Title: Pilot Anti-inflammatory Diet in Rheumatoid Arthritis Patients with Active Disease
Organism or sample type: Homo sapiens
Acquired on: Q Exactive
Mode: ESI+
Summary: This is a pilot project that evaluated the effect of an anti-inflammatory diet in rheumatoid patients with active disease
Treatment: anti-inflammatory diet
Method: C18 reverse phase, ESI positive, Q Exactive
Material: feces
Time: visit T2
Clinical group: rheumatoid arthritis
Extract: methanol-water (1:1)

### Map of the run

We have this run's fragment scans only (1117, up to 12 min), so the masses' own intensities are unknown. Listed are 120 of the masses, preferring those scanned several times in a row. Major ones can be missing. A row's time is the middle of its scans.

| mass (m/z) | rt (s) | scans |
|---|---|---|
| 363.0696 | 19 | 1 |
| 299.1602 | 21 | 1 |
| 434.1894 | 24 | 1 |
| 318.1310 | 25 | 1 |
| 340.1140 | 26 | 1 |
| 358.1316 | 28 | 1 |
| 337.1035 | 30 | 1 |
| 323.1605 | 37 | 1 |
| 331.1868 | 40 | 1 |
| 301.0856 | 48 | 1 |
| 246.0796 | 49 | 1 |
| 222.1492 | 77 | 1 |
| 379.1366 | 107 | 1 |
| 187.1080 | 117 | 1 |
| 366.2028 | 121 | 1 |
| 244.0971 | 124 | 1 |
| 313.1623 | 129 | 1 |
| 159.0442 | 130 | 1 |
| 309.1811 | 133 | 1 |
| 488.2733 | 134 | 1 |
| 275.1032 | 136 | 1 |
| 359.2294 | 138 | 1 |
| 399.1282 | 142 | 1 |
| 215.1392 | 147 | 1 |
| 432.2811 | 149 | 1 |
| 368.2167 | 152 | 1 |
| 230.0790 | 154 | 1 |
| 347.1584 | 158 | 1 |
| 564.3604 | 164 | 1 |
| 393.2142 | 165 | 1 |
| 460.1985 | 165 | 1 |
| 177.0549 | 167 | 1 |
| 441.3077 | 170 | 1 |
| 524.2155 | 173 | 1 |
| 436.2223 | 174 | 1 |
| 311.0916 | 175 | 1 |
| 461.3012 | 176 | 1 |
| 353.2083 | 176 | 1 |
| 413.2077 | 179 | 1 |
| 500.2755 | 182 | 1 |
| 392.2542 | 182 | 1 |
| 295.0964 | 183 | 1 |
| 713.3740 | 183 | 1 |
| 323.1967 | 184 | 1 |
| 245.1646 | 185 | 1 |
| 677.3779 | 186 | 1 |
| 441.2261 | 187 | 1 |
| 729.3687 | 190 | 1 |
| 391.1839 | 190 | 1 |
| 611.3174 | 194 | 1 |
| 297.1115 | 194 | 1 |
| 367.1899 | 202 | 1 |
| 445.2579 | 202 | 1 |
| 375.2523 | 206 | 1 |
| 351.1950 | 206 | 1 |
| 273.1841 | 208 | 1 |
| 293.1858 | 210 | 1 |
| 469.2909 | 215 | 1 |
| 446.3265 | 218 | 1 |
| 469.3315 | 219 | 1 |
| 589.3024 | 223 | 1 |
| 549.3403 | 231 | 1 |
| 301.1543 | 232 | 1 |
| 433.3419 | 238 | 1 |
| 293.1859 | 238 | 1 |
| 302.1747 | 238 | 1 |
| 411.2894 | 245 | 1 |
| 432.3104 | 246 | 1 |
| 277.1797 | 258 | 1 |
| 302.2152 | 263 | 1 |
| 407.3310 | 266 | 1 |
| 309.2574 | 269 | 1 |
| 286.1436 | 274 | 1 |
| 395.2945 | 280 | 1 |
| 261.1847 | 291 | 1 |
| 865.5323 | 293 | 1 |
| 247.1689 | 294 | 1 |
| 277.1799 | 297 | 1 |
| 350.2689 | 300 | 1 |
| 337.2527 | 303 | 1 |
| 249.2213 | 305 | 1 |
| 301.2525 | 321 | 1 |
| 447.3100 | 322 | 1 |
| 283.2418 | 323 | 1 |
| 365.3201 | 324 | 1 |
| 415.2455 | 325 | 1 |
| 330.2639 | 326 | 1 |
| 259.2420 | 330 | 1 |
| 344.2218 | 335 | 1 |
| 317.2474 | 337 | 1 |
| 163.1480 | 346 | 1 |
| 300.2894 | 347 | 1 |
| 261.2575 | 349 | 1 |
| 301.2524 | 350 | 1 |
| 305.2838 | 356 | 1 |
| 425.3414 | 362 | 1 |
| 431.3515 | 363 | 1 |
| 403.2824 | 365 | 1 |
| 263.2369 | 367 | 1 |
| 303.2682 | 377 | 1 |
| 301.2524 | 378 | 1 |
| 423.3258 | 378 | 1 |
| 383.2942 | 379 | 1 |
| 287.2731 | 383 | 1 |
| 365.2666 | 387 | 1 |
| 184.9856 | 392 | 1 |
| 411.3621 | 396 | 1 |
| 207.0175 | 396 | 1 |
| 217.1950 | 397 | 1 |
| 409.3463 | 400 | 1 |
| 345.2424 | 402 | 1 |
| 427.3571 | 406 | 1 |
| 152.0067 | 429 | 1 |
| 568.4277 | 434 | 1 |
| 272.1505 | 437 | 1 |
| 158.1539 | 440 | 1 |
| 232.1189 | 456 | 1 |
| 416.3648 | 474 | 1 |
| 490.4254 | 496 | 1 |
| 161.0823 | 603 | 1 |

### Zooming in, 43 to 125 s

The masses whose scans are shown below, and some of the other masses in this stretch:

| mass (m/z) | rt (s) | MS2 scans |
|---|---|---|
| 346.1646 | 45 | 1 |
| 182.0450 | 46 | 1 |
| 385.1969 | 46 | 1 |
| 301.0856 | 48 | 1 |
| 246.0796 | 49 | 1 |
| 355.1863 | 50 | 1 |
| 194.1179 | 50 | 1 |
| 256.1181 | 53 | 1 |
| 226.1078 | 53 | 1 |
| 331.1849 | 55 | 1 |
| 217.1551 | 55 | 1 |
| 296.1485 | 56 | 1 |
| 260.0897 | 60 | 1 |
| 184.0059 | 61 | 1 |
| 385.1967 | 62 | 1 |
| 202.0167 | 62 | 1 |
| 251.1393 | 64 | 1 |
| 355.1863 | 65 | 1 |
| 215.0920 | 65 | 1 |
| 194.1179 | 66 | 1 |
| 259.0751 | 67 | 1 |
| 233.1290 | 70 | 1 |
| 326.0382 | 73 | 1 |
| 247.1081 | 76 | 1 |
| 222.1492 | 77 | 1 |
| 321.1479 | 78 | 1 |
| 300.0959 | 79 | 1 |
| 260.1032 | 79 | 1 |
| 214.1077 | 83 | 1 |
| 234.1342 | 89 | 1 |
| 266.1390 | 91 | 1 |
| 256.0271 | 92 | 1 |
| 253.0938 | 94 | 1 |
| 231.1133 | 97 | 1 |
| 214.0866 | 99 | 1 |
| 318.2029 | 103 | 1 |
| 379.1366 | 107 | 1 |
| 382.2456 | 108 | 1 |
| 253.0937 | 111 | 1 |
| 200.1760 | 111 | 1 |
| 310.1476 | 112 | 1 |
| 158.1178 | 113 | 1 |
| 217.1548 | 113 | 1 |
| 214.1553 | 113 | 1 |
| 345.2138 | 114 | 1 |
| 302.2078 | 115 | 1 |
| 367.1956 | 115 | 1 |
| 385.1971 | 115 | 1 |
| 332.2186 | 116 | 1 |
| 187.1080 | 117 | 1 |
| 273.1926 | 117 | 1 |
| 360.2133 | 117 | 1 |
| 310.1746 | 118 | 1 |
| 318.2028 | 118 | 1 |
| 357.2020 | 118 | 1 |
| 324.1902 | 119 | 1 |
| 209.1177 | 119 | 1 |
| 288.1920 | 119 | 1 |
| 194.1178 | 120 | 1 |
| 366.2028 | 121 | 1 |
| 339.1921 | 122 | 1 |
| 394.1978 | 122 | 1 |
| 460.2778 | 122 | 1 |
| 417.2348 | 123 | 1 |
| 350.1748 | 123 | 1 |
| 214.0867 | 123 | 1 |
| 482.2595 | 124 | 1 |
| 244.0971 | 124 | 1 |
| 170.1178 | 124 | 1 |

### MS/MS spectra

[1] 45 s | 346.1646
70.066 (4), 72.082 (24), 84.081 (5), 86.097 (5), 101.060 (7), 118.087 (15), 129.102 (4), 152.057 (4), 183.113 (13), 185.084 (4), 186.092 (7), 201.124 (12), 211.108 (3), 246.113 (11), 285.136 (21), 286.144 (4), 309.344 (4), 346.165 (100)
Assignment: Precursor loses C2H4O2 to 286.144. By mass alone: 129.102 C6H13N2O+, 118.087 C5H12NO2+, 101.060 C5H9O2+, 86.097 C5H12N+, 84.081 C5H10N+, 72.082 C4H10N+. Commonly read as 86.097 (leucine or isoleucine immonium), 84.081 (lysine or pipecolate immonium), though other structures fit. Formula: undetermined. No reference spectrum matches.

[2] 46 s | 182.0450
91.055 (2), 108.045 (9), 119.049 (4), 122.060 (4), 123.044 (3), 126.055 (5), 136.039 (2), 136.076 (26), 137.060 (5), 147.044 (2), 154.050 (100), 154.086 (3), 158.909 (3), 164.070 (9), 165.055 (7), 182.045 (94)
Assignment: Ion C8H8NO4+, likely [M+H]+ of C8H7NO4; structure open. (p = 0.76). Likely class: Pyridines and derivatives.
Peak assignments: m/z 108.045 C6H6NO+ (loss of C2H2O3); m/z 126.055 C6H8NO2+ (loss of C2O2); m/z 154.050 C7H8NO3+ (loss of CO); m/z 182.045 precursor

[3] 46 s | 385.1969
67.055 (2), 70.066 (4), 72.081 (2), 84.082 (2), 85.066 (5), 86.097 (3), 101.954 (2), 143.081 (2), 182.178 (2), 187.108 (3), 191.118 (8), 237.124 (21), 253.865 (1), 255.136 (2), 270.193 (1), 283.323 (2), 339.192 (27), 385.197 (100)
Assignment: Precursor loses CH2O2 to 339.192. Candidate ion formulas, none certain: C18H29N2O7+ 0.93. If right, neutral C18H28N2O7, [M+H]+. If C18H29N2O7+: fragment formulas: 339.192 C17H27N2O5+, 237.124 C12H17N2O3+, 191.118 C11H15N2O+, 187.108 C8H15N2O3+, 86.097 C5H12N+, 85.066 C5H9O+, 84.082 C5H10N+, 72.081 C4H10N+, 70.066 C4H8N+, 67.055 C5H7+. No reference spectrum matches.

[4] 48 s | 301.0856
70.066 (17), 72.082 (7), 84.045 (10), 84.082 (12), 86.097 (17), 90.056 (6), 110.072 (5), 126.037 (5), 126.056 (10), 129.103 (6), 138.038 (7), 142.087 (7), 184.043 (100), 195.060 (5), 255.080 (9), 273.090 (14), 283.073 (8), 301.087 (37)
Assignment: Ion C12H17N2O5S+, likely [M+H]+ of C12H16N2O5S; structure open. (p = 0.74).
Peak assignments: m/z 70.066 C4H8N+; m/z 72.082 C4H10N+; m/z 84.045 C4H6NO+; m/z 84.082 C5H10N+; m/z 86.097 C5H12N+; m/z 90.056 C3H8NO2+; m/z 126.037 C6H8NS+; m/z 126.056 C6H8NO2+; m/z 129.103 C6H13N2O+; m/z 138.038 C7H8NS+; m/z 142.087 C7H12NO2+; m/z 184.043 C8H10NO2S+; m/z 255.080 C11H15N2O3S+ (loss of CH2O2); m/z 301.087 precursor

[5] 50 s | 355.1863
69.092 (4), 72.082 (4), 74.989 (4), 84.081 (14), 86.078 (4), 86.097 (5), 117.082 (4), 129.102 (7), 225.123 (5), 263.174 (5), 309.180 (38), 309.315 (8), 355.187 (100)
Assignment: Tentative composition C17H27N2O6+.

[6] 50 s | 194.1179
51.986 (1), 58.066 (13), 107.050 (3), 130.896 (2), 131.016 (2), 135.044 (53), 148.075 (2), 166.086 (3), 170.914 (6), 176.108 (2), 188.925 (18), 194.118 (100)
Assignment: Tentatively (4-carboxyphenyl)methyl-trimethylazanium, C[N+](C)(C)Cc1ccc(C(=O)O)cc1 (C11H16NO2, [M]+). (p = 0.67).
Peak assignments: m/z 58.066 C3H8N+; m/z 107.050 C7H7O+ (loss of C4H9NO); m/z 135.044 C8H7O2+ (loss of C3H9N); m/z 166.086 C9H12NO2+ (loss of C2H4); m/z 194.118 precursor
Possible structures for C11H16NO2 [M]+ (probability): (4-carboxyphenyl)methyl-trimethylazanium, C[N+](C)(C)Cc1ccc(C(=O)O)cc1 (0.67); (3-carboxyphenyl)methyl-trimethylazanium, C[N+](C)(C)Cc1cccc(C(=O)O)c1 (0.03); not listed (0.30)

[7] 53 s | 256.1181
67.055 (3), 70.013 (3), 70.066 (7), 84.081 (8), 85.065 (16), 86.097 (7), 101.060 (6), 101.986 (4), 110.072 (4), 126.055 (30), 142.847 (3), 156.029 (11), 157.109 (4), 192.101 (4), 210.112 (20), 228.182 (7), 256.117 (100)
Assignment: Tentative composition C12H18NO5+. (p = 0.59).
Peak assignments: m/z 67.055 C5H7+; m/z 70.066 C4H8N+; m/z 84.081 C5H10N+; m/z 85.065 C5H9O+; m/z 86.097 C5H12N+; m/z 101.060 C5H9O2+; m/z 126.055 C6H8NO2+; m/z 156.029 C6H6NO4+; m/z 256.117 precursor

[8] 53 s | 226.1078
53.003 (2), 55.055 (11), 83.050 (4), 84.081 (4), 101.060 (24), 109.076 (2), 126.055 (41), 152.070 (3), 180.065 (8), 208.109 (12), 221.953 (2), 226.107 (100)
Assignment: Tentative composition C11H16NO4+. (p = 0.63).
Peak assignments: m/z 53.003 C3HO+; m/z 55.055 C4H7+; m/z 83.050 C5H7O+; m/z 84.081 C5H10N+; m/z 101.060 C5H9O2+; m/z 126.055 C6H8NO2+; m/z 180.065 C9H10NO3+ (loss of C2H6O); m/z 226.107 precursor
Possible structures for C11H15NO4 [M+H]+ (probability): 5-(3-hydroxy-2-methyl-4-oxo-1-pyridinyl)pentanoic acid, Cc1c(O)c(=O)ccn1CCCCC(=O)O (0.27); not listed (0.73)

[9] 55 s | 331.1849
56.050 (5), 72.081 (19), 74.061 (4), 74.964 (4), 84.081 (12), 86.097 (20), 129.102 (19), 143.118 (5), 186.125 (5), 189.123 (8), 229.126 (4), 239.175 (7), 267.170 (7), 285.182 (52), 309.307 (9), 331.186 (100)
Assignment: Precursor loses CH2O2 + H2O to 267.170. By mass alone: 143.118 C7H15N2O+, 129.102 C6H13N2O+, 86.097 C5H12N+, 84.081 C5H10N+, 72.081 C4H10N+. Commonly read as 86.097 (leucine or isoleucine immonium), 84.081 (lysine or pipecolate immonium), though other structures fit. Formula: undetermined. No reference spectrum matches.

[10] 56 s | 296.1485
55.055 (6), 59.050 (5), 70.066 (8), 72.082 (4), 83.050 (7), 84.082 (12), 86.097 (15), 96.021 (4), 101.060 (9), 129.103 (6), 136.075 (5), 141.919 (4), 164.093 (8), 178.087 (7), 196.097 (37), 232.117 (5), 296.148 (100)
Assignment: Tentative composition C15H22NO5+. (p = 0.83).
Peak assignments: m/z 55.055 C4H7+; m/z 59.050 C3H7O+; m/z 70.066 C4H8N+; m/z 72.082 C4H10N+; m/z 83.050 C5H7O+; m/z 84.082 C5H10N+; m/z 86.097 C5H12N+; m/z 96.021 C5H4O2+•; m/z 101.060 C5H9O2+; m/z 136.075 C8H10NO+; m/z 178.087 C10H12NO2+; m/z 196.097 C10H14NO3+; m/z 296.148 precursor

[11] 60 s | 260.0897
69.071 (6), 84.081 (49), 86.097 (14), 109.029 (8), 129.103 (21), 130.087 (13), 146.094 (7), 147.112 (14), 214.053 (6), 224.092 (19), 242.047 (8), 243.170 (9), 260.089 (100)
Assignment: Ion C12H15NNaO4+, likely [M+Na]+ of C12H15NO4; structure open. This ion alone may not settle the call. (p = 0.77).
Peak assignments: m/z 69.071 C5H9+; m/z 84.081 C5H10N+; m/z 86.097 C5H12N+; m/z 109.029 C6H5O2+; m/z 130.087 C6H12NO2+; m/z 146.094 C8H13NNa+; m/z 224.092 C11H14NO4+ (loss of CHNa); m/z 260.089 precursor

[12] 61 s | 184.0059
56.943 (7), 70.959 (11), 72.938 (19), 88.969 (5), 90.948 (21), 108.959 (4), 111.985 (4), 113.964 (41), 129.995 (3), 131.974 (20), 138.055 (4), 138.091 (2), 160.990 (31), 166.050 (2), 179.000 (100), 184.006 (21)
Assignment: Likely inorganic or metal-containing ion. (p = 0.80)

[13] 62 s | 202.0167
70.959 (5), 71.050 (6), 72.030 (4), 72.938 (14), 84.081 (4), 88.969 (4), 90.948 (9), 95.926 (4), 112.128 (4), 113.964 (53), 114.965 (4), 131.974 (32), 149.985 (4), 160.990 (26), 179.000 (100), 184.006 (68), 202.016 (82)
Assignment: Probably not a sample metabolite as such: iron adduct ion, FeC6H12NO3+. (p = 0.88)

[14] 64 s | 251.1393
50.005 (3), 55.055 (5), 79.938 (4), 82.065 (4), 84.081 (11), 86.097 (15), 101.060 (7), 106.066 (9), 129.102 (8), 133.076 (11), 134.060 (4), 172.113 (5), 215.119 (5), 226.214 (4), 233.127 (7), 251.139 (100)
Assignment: Ion C13H19N2O3+, likely [M+H]+ of C13H18N2O3; structure open. (p = 0.71).
Peak assignments: m/z 55.055 C4H7+; m/z 82.065 C5H8N+; m/z 84.081 C5H10N+; m/z 86.097 C5H12N+; m/z 101.060 C5H9O2+; m/z 106.066 C7H8N+; m/z 129.102 C6H13N2O+; m/z 133.076 C8H9N2+; m/z 134.060 C8H8NO+; m/z 172.113 C12H14N+ (loss of CH5NO3); m/z 215.119 C13H15N2O+ (loss of 2 H2O); m/z 251.139 precursor
Possible structures for C13H18N2O3 [M+H]+ (probability): 5-(3-pyridin-3-ylpropanoylamino)pentanoic acid, O=C(O)CCCCNC(=O)CCc1cccnc1 (0.07); 2-(5-aminopentanoylamino)-2-phenylacetic acid, NCCCCC(=O)NC(C(=O)O)c1ccccc1 (0.04); 2-[2-(5-aminopentanoylamino)phenyl]acetic acid, NCCCCC(=O)Nc1ccccc1CC(=O)O (0.03); O=C(O)CCCCCC(=O)NCc1cccnc1 (in silico) (0.03); not listed (0.83)

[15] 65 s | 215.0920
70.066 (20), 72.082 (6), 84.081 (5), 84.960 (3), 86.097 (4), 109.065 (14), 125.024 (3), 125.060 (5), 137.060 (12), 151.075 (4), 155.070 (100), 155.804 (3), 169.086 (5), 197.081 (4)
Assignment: Precursor loses C2H4O2 to 155.070. By mass alone: 155.070 C8H11O3+, 109.065 C7H9O+, 84.081 C5H10N+, 70.066 C4H8N+. Commonly read as 70.066 (proline immonium), though other structures fit. Formula: undetermined. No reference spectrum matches.

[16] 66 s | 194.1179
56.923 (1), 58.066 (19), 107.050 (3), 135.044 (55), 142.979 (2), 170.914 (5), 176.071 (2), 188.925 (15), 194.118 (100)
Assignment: Tentatively (4-carboxyphenyl)methyl-trimethylazanium, C[N+](C)(C)Cc1ccc(C(=O)O)cc1 (C11H16NO2, [M]+). (p = 0.67).
Peak assignments: m/z 58.066 C3H8N+; m/z 107.050 C7H7O+ (loss of C4H9NO); m/z 135.044 C8H7O2+ (loss of C3H9N); m/z 194.118 precursor
Possible structures for C11H16NO2 [M]+ (probability): (4-carboxyphenyl)methyl-trimethylazanium, C[N+](C)(C)Cc1ccc(C(=O)O)cc1 (0.67); (3-carboxyphenyl)methyl-trimethylazanium, C[N+](C)(C)Cc1cccc(C(=O)O)c1 (0.03); not listed (0.30)

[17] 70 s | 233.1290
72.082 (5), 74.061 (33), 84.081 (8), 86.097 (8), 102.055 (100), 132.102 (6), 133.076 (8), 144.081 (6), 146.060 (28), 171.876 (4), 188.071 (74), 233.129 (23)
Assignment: Tentatively 2-(dimethylamino)-3-(1H-indol-3-yl)propanoic acid, CN(C)C(Cc1c[nH]c2ccccc12)C(=O)O (C13H16N2O2, [M+H]+). (p = 0.69). Likely class: Indoles and derivatives.
Peak assignments: m/z 72.082 C4H10N+; m/z 74.061 C3H8NO+; m/z 84.081 C5H10N+; m/z 86.097 C5H12N+; m/z 102.055 C4H8NO2+; m/z 133.076 C8H9N2+; m/z 144.081 C10H10N+ (loss of C3H7NO2); m/z 146.060 C9H8NO+ (loss of C4H9NO); m/z 188.071 C11H10NO2+ (loss of C2H7N); m/z 233.129 precursor
Possible structures for C13H16N2O2 [M+H]+ (probability): 2-(dimethylamino)-3-(1H-indol-3-yl)propanoic acid, CN(C)C(Cc1c[nH]c2ccccc12)C(=O)O (0.69); not listed (0.31)

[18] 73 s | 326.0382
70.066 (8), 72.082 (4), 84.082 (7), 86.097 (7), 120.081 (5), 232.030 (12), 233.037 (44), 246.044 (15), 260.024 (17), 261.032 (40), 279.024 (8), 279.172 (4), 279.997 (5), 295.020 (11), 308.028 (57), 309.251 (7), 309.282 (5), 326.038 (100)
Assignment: [M+H]+ of C11H11N5O3S2, probably Urothion, CSc1c(C(O)CO)sc2nc3nc(N)[nH]c(=O)c3nc12. (p = 0.75). Likely class: Pteridines and derivatives.
Peak assignments: m/z 70.066 C4H8N+; m/z 120.081 C8H10N+; m/z 232.030 C9H6N5OS+ (loss of C2H6O2S); m/z 233.037 C9H7N5OS+•; m/z 246.044 C10H8N5OS+ (loss of CH4O2S); m/z 260.024 C10H6N5O2S+; m/z 261.032 C10H7N5O2S+•; m/z 279.024 C10H9N5OS2+•; m/z 279.997 C9H6N5O2S2+ (loss of C2H6O); m/z 295.020 C10H9N5O2S2+•; m/z 308.028 C11H10N5O2S2+ (loss of H2O); m/z 326.038 precursor
Possible structures for C11H11N5O3S2 [M+H]+ (probability): Urothion, CSc1c(C(O)CO)sc2nc3nc(N)[nH]c(=O)c3nc12 (0.75); not listed (0.25)

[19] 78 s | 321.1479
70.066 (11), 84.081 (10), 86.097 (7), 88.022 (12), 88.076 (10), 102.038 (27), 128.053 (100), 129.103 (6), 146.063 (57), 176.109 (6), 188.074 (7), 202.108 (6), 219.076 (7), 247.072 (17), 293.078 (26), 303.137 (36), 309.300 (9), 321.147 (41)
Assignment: Tentative composition C13H25N2O5S+. (p = 0.73).
Peak assignments: m/z 70.066 C4H8N+; m/z 84.081 C5H10N+; m/z 86.097 C5H12N+; m/z 88.022 C3H6NS+; m/z 88.076 C4H10NO+; m/z 102.038 C4H8NS+; m/z 128.053 C6H10NS+; m/z 129.103 C6H13N2O+; m/z 146.063 C6H12NOS+; m/z 188.074 C8H14NO2S+; m/z 202.108 C9H16NO4+; m/z 321.147 precursor

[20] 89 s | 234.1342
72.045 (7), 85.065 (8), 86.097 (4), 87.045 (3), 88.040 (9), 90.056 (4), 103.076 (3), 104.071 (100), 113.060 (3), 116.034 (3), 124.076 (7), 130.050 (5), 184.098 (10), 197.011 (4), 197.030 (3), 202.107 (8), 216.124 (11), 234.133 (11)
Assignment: Tentatively Methyl pantothenate, COC(=O)CCNC(=O)C(O)C(C)(C)CO (C10H19NO5, [M+H]+). (p = 0.64). Likely class: Carboxylic acids and derivatives.
Peak assignments: m/z 72.045 C3H6NO+; m/z 85.065 C5H9O+; m/z 86.097 C5H12N+; m/z 88.040 C3H6NO2+; m/z 104.071 C4H10NO2+; m/z 124.076 C7H10NO+; m/z 130.050 C5H8NO3+; m/z 184.098 C9H14NO3+; m/z 202.107 C9H16NO4+ (loss of CH4O); m/z 216.124 C10H18NO4+ (loss of H2O); m/z 234.133 precursor
Possible structures for C10H19NO5 [M+H]+ (probability): Methyl pantothenate, COC(=O)CCNC(=O)C(O)C(C)(C)CO (0.64); not listed (0.36)

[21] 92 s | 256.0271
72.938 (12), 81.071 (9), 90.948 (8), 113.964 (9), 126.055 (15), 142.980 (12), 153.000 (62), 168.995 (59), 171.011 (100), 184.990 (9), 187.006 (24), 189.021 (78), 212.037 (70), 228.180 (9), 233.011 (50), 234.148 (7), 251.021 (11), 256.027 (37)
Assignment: Probably not a sample metabolite as such: iron adduct ion, FeC9H14NO4+. (p = 0.75)

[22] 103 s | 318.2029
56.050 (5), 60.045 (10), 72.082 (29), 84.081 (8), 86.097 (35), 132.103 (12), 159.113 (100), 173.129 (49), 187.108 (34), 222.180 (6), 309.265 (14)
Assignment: Ion C14H28N3O5+, likely [M+H]+ of C14H27N3O5; structure open. (p = 0.97). Likely class: Carboxylic acids and derivatives.
Peak assignments: m/z 56.050 C3H6N+; m/z 60.045 C2H6NO+; m/z 72.082 C4H10N+; m/z 84.081 C5H10N+; m/z 86.097 C5H12N+; m/z 132.103 C6H14NO2+; m/z 159.113 C7H15N2O2+; m/z 173.129 C8H17N2O2+; m/z 187.108 C8H15N2O3+
Possible structures for C14H27N3O5 [M+H]+ (probability): Ser-Val-Ile, CCC(C)C(NC(=O)C(NC(=O)C(N)CO)C(C)C)C(=O)O (0.20); Ser-Val-Leu, CC(C)CC(NC(=O)C(NC(=O)C(N)CO)C(C)C)C(=O)O (0.15); Ser-Leu-Val, CC(C)CC(NC(=O)C(N)CO)C(=O)NC(C(=O)O)C(C)C (0.07); not listed (0.58)

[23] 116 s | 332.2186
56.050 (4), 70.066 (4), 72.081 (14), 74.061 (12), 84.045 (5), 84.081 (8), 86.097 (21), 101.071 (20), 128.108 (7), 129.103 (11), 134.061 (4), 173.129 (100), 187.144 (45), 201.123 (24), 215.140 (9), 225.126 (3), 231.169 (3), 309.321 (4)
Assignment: Ion C15H30N3O5+, likely [M+H]+ of C15H29N3O5; structure open. (p = 0.98).
Peak assignments: m/z 70.066 C4H8N+; m/z 72.081 C4H10N+; m/z 74.061 C3H8NO+; m/z 84.045 C4H6NO+; m/z 84.081 C5H10N+; m/z 86.097 C5H12N+; m/z 101.071 C4H9N2O+; m/z 128.108 C7H14NO+; m/z 129.103 C6H13N2O+; m/z 173.129 C8H17N2O2+; m/z 187.144 C9H19N2O2+; m/z 201.123 C9H17N2O3+; m/z 215.140 C10H19N2O3+
Possible structures for C15H29N3O5 [M+H]+ (probability): Thr-Val-Leu, CC(C)CC(NC(=O)C(NC(=O)C(N)C(C)O)C(C)C)C(=O)O (0.20); Thr-Val-Ile, CCC(C)C(NC(=O)C(NC(=O)C(N)C(C)O)C(C)C)C(=O)O (0.14); not listed (0.66)

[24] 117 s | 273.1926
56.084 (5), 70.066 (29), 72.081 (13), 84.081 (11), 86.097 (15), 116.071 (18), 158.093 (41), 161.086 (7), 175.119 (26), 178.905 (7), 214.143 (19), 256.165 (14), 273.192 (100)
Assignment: [M+H]+ of C12H24N4O3; a weak lead is Arg-C6:0, CCCCCC(=O)NC(CCCNC(=N)N)C(=O)O or something close to it. The candidate was generated in silico. (p = 0.62). Likely class: Carboxylic acids and derivatives.
Peak assignments: m/z 70.066 C4H8N+; m/z 72.081 C4H10N+; m/z 84.081 C5H10N+; m/z 86.097 C5H12N+; m/z 116.071 C5H10NO2+; m/z 158.093 C6H12N3O2+; m/z 175.119 C6H15N4O2+ (loss of C6H10O); m/z 214.143 C11H20NO3+ (loss of CH5N3); m/z 273.192 precursor

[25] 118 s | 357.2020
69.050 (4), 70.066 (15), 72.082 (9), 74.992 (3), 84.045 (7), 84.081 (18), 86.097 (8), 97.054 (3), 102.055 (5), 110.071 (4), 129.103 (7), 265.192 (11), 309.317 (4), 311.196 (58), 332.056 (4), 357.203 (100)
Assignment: Tentative composition C17H29N2O6+. (p = 0.83).
Peak assignments: m/z 70.066 C4H8N+; m/z 72.082 C4H10N+; m/z 84.045 C4H6NO+; m/z 84.081 C5H10N+; m/z 86.097 C5H12N+; m/z 102.055 C4H8NO2+; m/z 129.103 C6H13N2O+; m/z 265.192 C15H25N2O2+ (loss of C2H4O4); m/z 311.196 C16H27N2O4+ (loss of CH2O2); m/z 357.203 precursor

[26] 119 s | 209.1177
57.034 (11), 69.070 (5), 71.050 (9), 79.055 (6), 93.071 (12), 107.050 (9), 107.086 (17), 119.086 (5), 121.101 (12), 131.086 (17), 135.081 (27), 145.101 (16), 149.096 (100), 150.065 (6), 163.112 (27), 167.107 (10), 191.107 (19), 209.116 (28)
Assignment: [M+H-H2O]+ of C12H18O4; a weak lead is 12-hydroxyjasmonic acid, O=C(O)CC1CCC(=O)C1CC=CCCO or something close to it. (p = 0.62).
Peak assignments: m/z 57.034 C3H5O+; m/z 69.070 C5H9+; m/z 71.050 C4H7O+; m/z 79.055 C6H7+; m/z 93.071 C7H9+; m/z 107.050 C7H7O+; m/z 107.086 C8H11+; m/z 119.086 C9H11+ (loss of C3H6O3); m/z 121.101 C9H13+ (loss of C3H4O3); m/z 131.086 C10H11+ (loss of C2H6O3); m/z 135.081 C9H11O+ (loss of C3H6O2); m/z 145.101 C11H13+ (loss of CH2O2 + H2O); m/z 149.096 C10H13O+ (loss of C2H4O2); m/z 163.112 C11H15O+ (loss of CH2O2); m/z 167.107 C10H15O2+ (loss of C2H2O); m/z 191.107 C12H15O2+ (loss of H2O); m/z 209.116 precursor
Possible structures for C12H18O4 [M+H-H2O]+ (probability): 12-hydroxyjasmonic acid, O=C(O)CC1CCC(=O)C1CC=CCCO (0.22); 4'-hydroxyjasmonic acid, CC(O)C=CCC1C(=O)CCC1CC(=O)O (0.06); not listed (0.72)

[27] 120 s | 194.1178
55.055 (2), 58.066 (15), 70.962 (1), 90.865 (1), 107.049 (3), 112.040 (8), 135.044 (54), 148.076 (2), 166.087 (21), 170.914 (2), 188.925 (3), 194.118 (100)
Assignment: [M]+ of C11H16NO2; a weak lead is (4-carboxyphenyl)methyl-trimethylazanium, C[N+](C)(C)Cc1ccc(C(=O)O)cc1 or something close to it. (p = 0.51).
Peak assignments: m/z 55.055 C4H7+; m/z 58.066 C3H8N+; m/z 107.049 C7H7O+ (loss of C4H9NO); m/z 112.040 C5H6NO2+ (loss of C6H10); m/z 135.044 C8H7O2+ (loss of C3H9N); m/z 166.087 C9H12NO2+ (loss of C2H4); m/z 194.118 precursor
Possible structures for C11H16NO2 [M]+ (probability): (4-carboxyphenyl)methyl-trimethylazanium, C[N+](C)(C)Cc1ccc(C(=O)O)cc1 (0.33); (3-carboxyphenyl)methyl-trimethylazanium, C[N+](C)(C)Cc1cccc(C(=O)O)c1 (0.06); not listed (0.61)

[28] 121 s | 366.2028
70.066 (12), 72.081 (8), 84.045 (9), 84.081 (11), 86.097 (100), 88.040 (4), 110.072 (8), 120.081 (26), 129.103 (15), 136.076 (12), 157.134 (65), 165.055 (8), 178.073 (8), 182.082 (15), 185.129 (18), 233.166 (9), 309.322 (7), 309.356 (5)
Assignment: Ion C18H28N3O5+, likely [M+H]+ of C18H27N3O5; structure open. (p = 0.98). Likely class: Polypeptides.
Peak assignments: m/z 70.066 C4H8N+; m/z 72.081 C4H10N+; m/z 84.045 C4H6NO+; m/z 84.081 C5H10N+; m/z 86.097 C5H12N+; m/z 88.040 C3H6NO2+; m/z 110.072 C5H8N3+; m/z 120.081 C8H10N+; m/z 129.103 C6H13N2O+; m/z 136.076 C8H10NO+; m/z 157.134 C8H17N2O+; m/z 165.055 C9H9O3+; m/z 182.082 C9H12NO3+; m/z 185.129 C9H17N2O2+; m/z 233.166 C14H21N2O+
Possible structures for C18H27N3O5 [M+H]+ (probability): Ile-Ala-Tyr, CCC(C)C(N)C(=O)NC(C)C(=O)NC(Cc1ccc(O)cc1)C(=O)O (0.17); Ala-Ile-Tyr, CCC(C)C(NC(=O)C(C)N)C(=O)NC(Cc1ccc(O)cc1)C(=O)O (0.10); Leu-Ala-Tyr, CC(C)CC(N)C(=O)NC(C)C(=O)NC(Cc1ccc(O)cc1)C(=O)O (0.06); not listed (0.67)

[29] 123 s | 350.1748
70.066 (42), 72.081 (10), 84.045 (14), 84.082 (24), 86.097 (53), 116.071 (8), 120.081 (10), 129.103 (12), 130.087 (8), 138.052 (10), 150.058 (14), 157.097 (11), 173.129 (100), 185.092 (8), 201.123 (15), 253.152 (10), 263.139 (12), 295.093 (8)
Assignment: Ion C14H28N3O5S+, likely [M+H]+ of C14H27N3O5S; structure open. (p = 0.97). Likely class: Carboxylic acids and derivatives.
Peak assignments: m/z 70.066 C4H8N+; m/z 72.081 C4H10N+; m/z 84.045 C4H6NO+; m/z 84.082 C5H10N+; m/z 86.097 C5H12N+; m/z 116.071 C5H10NO2+; m/z 120.081 C8H10N+; m/z 129.103 C6H13N2O+; m/z 130.087 C6H12NO2+; m/z 150.058 C5H12NO2S+; m/z 157.097 C7H13N2O2+; m/z 173.129 C8H17N2O2+; m/z 185.092 C8H13N2O3+; m/z 201.123 C9H17N2O3+; m/z 263.139 C14H19N2O3+

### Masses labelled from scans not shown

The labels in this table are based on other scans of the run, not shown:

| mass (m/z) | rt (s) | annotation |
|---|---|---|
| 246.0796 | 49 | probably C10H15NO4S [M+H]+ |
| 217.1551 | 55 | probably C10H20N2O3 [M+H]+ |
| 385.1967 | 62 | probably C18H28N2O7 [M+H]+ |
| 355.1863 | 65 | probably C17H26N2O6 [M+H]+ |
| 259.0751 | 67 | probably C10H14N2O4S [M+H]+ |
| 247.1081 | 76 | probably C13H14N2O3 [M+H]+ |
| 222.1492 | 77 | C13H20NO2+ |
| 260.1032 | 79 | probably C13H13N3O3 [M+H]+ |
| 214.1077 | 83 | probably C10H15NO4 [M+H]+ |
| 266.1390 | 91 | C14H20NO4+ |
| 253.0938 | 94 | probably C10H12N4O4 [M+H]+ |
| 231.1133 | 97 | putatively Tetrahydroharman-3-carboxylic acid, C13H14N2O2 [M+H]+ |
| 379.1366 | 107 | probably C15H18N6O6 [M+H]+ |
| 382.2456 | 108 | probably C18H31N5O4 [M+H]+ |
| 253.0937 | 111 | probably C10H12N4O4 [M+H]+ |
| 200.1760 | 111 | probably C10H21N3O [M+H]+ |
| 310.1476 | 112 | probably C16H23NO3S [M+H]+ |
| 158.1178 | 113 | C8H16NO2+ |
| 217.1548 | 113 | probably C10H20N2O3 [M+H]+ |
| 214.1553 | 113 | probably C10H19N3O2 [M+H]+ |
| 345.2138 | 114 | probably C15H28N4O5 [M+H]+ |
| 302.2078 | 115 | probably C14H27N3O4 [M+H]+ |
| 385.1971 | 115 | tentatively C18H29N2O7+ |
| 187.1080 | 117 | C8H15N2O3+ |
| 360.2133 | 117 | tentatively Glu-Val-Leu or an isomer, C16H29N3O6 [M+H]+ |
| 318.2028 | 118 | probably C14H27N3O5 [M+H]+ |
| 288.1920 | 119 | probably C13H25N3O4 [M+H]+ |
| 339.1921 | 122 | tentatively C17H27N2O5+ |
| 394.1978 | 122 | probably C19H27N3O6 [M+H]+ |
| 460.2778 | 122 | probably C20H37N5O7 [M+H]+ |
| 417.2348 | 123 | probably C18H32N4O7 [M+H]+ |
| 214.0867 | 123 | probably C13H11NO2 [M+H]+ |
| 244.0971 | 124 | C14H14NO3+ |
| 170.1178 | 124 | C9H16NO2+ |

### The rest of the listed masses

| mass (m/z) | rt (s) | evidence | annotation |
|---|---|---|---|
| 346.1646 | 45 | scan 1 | not assigned |
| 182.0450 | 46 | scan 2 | probably C8H7NO4 [M+H]+ |
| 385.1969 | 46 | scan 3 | not assigned |
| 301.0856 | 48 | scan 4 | probably C12H16N2O5S [M+H]+ |
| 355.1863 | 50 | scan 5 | tentatively C17H27N2O6+ |
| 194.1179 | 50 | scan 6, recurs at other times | tentatively (4-carboxyphenyl)methyl-trimethylazanium, C11H16NO2 [M]+, usually a lab contaminant (perhaps background, or a peak's tail) |
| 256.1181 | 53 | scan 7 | tentatively C12H18NO5+ |
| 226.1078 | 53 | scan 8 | tentatively C11H16NO4+ |
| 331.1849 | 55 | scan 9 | not assigned |
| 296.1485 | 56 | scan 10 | tentatively C15H22NO5+ |
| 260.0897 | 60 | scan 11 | probably C12H15NO4 [M+Na]+ |
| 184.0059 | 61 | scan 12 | probably an inorganic or metal-containing ion |
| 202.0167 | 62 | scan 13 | probably an iron adduct ion |
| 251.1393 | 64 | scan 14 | probably C13H18N2O3 [M+H]+ |
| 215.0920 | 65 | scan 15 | not assigned |
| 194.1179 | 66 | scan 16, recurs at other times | tentatively (4-carboxyphenyl)methyl-trimethylazanium, C11H16NO2 [M]+, usually a lab contaminant (perhaps background, or a peak's tail) |
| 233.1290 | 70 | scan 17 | tentatively 2-(dimethylamino)-3-(1H-indol-3-yl)propanoic acid, C13H16N2O2 [M+H]+ |
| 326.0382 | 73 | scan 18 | likely Urothion, C11H11N5O3S2 [M+H]+ |
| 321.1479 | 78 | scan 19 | tentatively C13H25N2O5S+ |
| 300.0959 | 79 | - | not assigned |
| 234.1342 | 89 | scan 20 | tentatively Methyl pantothenate, C10H19NO5 [M+H]+ |
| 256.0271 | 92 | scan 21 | probably an iron adduct ion |
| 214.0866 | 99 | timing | probably [M+H-NH3]+ of the molecule that gives 231.1133 (putatively Tetrahydroharman-3-carboxylic acid) |
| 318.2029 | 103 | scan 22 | probably C14H27N3O5 [M+H]+ |
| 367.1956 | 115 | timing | probably [M+Na]+ of the molecule that gives 345.2138 (C15H28N4O5) |
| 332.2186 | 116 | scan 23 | probably C15H29N3O5 [M+H]+ |
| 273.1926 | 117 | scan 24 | tentatively Arg-C6:0 or an isomer, C12H24N4O3 [M+H]+ |
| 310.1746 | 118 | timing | probably [M+Na]+ of the molecule that gives 288.1920 (C13H25N3O4) |
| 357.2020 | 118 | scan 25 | tentatively C17H29N2O6+ |
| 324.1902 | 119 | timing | probably [M+Na]+ of the molecule that gives 302.2078 (C14H27N3O4) |
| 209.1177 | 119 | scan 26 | tentatively 12-hydroxyjasmonic acid or an isomer, C12H18O4 [M+H-H2O]+ |
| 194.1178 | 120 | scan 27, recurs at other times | tentatively (4-carboxyphenyl)methyl-trimethylazanium or an isomer, C11H16NO2 [M]+, usually a lab contaminant (perhaps background, or a peak's tail) |
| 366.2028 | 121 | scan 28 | probably C18H27N3O5 [M+H]+ |
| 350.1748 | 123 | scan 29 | probably C14H27N3O5S [M+H]+ |
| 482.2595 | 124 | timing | probably [M+Na]+ of the molecule that gives 460.2778 (C20H37N5O7) |

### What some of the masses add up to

- At 97 s, 2 masses probably come from one molecule, putatively Tetrahydroharman-3-carboxylic acid (C13H14N2O2): 231.1133 [M+H]+ and 214.0866 [M+H-NH3]+.
- At 114 s, 2 masses probably come from one molecule, C15H28N4O5: 345.2138 [M+H]+ and 367.1956 [M+Na]+.
- At 115 s, 2 masses probably come from one molecule, C14H27N3O4: 302.2078 [M+H]+ and 324.1902 [M+Na]+.
- At 119 s, 2 masses probably come from one molecule, C13H25N3O4: 288.1920 [M+H]+ and 310.1746 [M+Na]+.
- At 122 s, 2 masses probably come from one molecule, C20H37N5O7: 460.2778 [M+H]+ and 482.2595 [M+Na]+.